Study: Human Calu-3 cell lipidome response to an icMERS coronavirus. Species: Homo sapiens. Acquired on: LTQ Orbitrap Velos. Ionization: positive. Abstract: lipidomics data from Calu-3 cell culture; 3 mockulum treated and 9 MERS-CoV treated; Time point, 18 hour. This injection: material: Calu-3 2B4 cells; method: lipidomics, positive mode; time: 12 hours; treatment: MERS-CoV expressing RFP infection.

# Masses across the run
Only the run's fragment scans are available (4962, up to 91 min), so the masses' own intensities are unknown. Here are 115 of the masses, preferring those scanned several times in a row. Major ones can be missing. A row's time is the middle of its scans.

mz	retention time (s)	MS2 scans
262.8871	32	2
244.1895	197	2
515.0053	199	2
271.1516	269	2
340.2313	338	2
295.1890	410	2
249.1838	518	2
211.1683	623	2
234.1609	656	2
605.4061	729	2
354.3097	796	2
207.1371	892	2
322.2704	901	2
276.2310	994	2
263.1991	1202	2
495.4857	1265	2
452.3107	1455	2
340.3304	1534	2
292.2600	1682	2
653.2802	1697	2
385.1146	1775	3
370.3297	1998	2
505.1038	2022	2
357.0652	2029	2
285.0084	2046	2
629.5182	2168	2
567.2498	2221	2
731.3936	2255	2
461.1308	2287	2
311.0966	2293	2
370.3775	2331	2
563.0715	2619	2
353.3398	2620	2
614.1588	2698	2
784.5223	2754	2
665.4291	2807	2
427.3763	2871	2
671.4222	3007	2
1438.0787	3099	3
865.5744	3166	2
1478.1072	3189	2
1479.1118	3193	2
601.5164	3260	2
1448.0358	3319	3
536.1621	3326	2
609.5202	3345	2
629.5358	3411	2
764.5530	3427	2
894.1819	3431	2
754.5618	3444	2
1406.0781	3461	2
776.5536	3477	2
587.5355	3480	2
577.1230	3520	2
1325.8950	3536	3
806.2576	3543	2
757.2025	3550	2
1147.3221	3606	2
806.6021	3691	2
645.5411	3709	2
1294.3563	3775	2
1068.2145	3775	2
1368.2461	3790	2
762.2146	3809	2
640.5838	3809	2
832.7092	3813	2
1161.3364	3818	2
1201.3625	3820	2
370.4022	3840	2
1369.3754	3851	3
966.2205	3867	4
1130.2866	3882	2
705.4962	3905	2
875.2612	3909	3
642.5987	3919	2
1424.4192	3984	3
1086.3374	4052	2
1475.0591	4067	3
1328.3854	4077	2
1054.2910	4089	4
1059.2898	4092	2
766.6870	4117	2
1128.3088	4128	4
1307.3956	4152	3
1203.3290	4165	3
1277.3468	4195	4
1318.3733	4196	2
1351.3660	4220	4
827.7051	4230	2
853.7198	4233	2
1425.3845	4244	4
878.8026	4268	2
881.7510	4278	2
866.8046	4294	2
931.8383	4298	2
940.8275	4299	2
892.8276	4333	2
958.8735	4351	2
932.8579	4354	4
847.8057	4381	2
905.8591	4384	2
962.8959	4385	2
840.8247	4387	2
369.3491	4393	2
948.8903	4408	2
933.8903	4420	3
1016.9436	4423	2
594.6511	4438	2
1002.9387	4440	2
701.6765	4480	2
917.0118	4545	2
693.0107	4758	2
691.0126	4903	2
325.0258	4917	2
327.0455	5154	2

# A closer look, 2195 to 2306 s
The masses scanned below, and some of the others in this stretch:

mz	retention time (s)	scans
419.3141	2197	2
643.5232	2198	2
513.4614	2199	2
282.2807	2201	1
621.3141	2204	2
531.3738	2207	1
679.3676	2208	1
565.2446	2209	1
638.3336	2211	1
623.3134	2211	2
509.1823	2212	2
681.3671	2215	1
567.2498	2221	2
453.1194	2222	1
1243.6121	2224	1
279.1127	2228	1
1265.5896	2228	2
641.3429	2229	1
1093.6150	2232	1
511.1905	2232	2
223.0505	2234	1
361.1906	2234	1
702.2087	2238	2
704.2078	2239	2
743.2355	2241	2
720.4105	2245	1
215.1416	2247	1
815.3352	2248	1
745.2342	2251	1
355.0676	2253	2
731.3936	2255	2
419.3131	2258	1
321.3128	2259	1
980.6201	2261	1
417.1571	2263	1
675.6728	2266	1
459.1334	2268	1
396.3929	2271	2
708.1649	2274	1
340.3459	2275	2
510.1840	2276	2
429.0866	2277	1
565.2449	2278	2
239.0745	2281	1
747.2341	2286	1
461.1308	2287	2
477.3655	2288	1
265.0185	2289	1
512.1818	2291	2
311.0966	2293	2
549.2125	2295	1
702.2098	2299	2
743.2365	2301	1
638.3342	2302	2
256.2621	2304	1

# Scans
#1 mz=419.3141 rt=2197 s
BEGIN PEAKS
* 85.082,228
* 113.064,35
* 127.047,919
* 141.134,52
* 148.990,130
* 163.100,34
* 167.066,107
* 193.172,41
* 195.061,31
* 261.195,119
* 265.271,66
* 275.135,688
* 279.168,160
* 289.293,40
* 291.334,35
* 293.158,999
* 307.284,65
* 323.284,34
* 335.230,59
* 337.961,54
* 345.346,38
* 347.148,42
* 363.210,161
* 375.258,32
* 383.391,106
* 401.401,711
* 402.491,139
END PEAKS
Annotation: Best ion formula, uncertain: C26H43O4+. This scan alone may not settle the call. Much of the strong signal is not assigned to this ion.

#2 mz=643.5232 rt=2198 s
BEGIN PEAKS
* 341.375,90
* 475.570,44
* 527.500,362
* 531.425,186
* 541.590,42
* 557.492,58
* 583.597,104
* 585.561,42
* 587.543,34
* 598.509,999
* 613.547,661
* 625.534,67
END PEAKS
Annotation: Likely inorganic or metal-containing ion. This scan alone may not settle the call.

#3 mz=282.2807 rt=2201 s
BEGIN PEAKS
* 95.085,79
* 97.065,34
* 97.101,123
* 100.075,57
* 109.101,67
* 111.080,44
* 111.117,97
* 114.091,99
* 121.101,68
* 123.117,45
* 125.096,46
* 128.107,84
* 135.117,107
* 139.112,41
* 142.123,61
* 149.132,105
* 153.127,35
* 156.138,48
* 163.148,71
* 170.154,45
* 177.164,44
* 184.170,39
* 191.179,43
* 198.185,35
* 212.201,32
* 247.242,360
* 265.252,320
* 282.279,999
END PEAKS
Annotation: By mass alone: 128.107 C7H14NO+, 114.091 C6H12NO+, 111.117 C8H15+, 97.101 C7H13+, 95.085 C7H11+.

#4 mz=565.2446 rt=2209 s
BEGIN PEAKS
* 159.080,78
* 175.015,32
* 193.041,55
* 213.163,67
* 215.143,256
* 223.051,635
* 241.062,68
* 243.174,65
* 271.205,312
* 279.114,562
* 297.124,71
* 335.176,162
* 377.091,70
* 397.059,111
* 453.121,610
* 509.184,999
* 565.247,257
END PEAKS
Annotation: Assigned ions: 509.184 C25H35O7P2+, 453.121 C21H27O7P2+, 223.051 C11H12O3P+. Best ion formula, uncertain: C29H43O7P2+.

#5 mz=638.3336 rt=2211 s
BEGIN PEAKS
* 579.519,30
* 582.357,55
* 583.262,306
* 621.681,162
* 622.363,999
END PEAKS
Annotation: Best ion formula, uncertain: C33H54NO7P2+. This ion alone may not settle the call. Much of the strong signal is not assigned to this ion.

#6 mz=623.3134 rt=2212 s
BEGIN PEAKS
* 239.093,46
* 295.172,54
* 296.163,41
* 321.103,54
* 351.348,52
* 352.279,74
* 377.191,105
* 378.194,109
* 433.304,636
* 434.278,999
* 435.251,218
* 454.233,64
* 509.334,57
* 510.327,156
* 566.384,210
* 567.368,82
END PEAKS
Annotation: Best ion formula, uncertain: C33H51O7P2+. The selected precursor is its M+2 isotope peak.

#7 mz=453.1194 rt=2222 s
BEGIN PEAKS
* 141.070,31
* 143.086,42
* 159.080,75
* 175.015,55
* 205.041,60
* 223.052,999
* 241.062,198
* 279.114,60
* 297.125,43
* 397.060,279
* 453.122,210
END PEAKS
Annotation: Candidate ion formulas, none certain: C21H27O7P2+, score 0.14. Neutral losses: C4H8 to 397.060.

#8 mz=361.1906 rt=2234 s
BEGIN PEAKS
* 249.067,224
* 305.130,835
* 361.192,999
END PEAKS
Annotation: Assigned ions: 305.130 C17H22O3P+, 249.067 C13H14O3P+. Best ion formula, uncertain: C21H30O3P+.
Possible structures for C21H29O3P [M+H]+ (probability):
- CC(C)(C)c1ccc(OP(C)(=O)Oc2ccc(C(C)(C)C)cc2)cc1, p=0.19
- CC(C)(C)c1ccccc1OP(C)(=O)Oc1ccccc1C(C)(C)C (in silico), p=0.03
- not listed, p=0.78

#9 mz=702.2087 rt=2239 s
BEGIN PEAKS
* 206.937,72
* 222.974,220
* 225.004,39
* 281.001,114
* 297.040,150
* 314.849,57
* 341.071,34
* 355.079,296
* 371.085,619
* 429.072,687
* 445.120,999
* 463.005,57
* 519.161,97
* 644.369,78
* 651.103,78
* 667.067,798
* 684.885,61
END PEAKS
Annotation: Likely siloxane background ion. This scan alone may not settle the call.

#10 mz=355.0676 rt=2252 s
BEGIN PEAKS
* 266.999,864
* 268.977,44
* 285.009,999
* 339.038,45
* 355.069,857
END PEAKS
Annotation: Likely siloxane background ion.

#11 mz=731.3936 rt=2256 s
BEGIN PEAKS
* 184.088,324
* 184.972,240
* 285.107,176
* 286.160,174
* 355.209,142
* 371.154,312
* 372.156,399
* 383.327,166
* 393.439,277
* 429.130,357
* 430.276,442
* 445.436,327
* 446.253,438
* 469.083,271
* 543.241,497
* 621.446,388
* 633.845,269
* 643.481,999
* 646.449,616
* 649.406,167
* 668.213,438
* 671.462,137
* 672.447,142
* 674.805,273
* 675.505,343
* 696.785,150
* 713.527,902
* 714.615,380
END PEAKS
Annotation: Best ion formula, uncertain: C38H60NaO12+. This scan alone may not settle the call.

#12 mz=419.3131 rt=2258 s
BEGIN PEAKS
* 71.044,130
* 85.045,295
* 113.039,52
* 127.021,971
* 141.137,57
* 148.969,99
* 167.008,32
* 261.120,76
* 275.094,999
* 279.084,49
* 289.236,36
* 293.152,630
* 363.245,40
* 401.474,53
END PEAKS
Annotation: Ion formula C26H43O4+; adduct and structure open. This scan alone may not settle the call. Much of the strong signal is not assigned to this ion.

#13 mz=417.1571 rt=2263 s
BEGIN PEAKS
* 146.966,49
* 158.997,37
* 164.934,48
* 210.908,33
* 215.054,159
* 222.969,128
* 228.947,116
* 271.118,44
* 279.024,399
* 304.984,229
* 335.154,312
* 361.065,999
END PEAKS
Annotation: Best ion formula, uncertain: C19H31O6P2+. This scan alone may not settle the call. Much of the strong signal is not assigned to this ion.

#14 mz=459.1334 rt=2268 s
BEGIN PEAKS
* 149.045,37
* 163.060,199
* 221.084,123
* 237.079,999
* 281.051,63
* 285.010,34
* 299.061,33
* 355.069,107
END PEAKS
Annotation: Candidate ion formulas, none certain: C17H31O10S2+, score 0.11.

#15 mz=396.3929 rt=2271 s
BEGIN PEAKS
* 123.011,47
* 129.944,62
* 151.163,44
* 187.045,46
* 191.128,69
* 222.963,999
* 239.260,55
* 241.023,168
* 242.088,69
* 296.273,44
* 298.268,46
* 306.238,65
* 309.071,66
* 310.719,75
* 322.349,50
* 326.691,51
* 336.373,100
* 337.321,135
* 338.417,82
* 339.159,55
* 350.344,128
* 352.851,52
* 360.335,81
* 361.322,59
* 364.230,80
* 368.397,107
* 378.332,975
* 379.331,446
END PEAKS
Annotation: Neutral losses: C3H9N to 337.321, C2H4O2 to 336.373.

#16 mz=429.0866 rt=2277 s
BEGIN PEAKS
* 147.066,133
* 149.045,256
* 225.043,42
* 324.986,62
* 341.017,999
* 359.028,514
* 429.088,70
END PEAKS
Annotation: Likely siloxane background ion.

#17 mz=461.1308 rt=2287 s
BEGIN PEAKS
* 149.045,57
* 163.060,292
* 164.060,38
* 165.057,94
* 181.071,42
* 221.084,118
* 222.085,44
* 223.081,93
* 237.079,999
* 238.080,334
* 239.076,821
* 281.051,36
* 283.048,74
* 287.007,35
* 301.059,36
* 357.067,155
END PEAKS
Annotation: Candidate ion formulas, none certain: C17H25N4O9S+, score 0.08. By mass alone: 149.045 C5H9O5+.

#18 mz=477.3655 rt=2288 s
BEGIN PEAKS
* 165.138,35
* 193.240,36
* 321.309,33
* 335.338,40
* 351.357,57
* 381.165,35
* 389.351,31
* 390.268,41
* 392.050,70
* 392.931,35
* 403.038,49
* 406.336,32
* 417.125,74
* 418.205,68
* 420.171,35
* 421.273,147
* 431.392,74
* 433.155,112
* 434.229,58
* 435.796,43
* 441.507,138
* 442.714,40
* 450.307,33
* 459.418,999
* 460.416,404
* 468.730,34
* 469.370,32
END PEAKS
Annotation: Best ion formula, uncertain: C28H49N2O4+. This scan alone may not settle the call. Much of the strong signal is not assigned to this ion.

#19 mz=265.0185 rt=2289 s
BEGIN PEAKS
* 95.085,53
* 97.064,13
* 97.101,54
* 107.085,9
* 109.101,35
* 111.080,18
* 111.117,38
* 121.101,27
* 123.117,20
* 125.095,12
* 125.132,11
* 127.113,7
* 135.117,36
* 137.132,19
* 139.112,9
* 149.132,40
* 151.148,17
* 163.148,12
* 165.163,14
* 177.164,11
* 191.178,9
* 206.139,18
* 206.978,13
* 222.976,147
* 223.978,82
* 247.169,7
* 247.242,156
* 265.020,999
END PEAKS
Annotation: Not annotated.

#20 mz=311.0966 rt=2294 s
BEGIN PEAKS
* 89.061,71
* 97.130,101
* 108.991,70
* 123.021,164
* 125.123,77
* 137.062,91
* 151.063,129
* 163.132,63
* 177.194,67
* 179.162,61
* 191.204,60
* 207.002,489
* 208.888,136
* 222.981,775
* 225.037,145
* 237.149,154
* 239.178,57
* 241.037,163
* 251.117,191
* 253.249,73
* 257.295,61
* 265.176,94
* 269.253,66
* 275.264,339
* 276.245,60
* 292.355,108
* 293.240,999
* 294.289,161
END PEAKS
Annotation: Likely siloxane background ion. This scan alone may not settle the call.

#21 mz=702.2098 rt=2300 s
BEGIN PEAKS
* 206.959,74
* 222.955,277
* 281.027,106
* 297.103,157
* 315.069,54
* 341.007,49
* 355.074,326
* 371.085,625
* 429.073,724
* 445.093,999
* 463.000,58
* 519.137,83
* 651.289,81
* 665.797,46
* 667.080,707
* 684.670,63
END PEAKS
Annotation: Likely siloxane background ion. This scan alone may not settle the call.

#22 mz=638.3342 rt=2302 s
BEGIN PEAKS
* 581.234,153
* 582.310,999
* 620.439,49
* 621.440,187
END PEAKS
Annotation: Candidate ion formulas, none certain: C29H52NO14+, score 0.11.

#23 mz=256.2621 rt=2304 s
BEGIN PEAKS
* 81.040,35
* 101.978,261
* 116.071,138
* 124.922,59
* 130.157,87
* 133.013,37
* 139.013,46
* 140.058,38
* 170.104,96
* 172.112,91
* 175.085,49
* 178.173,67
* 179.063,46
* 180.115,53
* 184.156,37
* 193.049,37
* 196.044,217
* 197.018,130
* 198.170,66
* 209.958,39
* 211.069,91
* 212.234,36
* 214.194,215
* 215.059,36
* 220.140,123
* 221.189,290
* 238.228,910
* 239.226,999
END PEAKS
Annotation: Best ion formula, uncertain: C16H34NO+. May be an in-source fragment.

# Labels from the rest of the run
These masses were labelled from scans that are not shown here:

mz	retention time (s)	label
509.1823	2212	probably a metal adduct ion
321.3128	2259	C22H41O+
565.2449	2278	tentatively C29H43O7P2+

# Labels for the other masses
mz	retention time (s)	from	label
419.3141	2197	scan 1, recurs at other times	tentatively C26H43O4+ (the spectrum may be mixed) (perhaps background, or a peak's tail)
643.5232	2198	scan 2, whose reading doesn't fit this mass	unknown
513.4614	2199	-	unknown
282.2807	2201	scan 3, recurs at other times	unknown (perhaps background, or a peak's tail)
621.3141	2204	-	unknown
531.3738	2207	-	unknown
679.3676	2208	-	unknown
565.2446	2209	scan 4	tentatively C29H43O7P2+
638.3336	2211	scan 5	tentatively C33H54NO7P2+ (the spectrum may be mixed)
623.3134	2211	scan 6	perhaps an isotope peak of C33H51O7P2+
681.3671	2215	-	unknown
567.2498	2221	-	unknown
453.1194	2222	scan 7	unknown
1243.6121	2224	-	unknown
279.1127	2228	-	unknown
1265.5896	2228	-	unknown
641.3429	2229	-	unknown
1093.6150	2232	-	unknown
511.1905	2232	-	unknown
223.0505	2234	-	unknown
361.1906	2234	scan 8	tentatively C21H30O3P+
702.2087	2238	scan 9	probably a siloxane background ion
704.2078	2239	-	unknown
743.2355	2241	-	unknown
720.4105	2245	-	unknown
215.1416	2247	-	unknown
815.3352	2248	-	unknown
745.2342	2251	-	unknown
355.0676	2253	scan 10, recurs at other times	probably a siloxane background ion (perhaps background, or a peak's tail)
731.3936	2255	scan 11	tentatively C38H60NaO12+
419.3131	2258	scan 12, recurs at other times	probably C26H43O4+ (the spectrum may be mixed) (perhaps background, or a peak's tail)
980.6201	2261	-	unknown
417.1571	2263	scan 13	tentatively C19H31O6P2+ (the spectrum may be mixed)
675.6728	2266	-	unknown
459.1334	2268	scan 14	unknown
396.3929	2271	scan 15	unknown
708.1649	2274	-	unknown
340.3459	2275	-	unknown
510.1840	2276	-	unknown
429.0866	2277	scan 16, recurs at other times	probably a siloxane background ion (perhaps background, or a peak's tail)
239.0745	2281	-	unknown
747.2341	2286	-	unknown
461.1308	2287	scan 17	unknown
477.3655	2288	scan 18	tentatively C28H49N2O4+ (the spectrum may be mixed)
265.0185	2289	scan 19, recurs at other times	unknown (perhaps background, or a peak's tail)
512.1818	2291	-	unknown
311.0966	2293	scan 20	probably a siloxane background ion
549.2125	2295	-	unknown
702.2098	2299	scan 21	probably a siloxane background ion
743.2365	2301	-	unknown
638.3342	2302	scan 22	unknown
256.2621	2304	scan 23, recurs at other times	tentatively C16H34NO+ (perhaps background, or a peak's tail)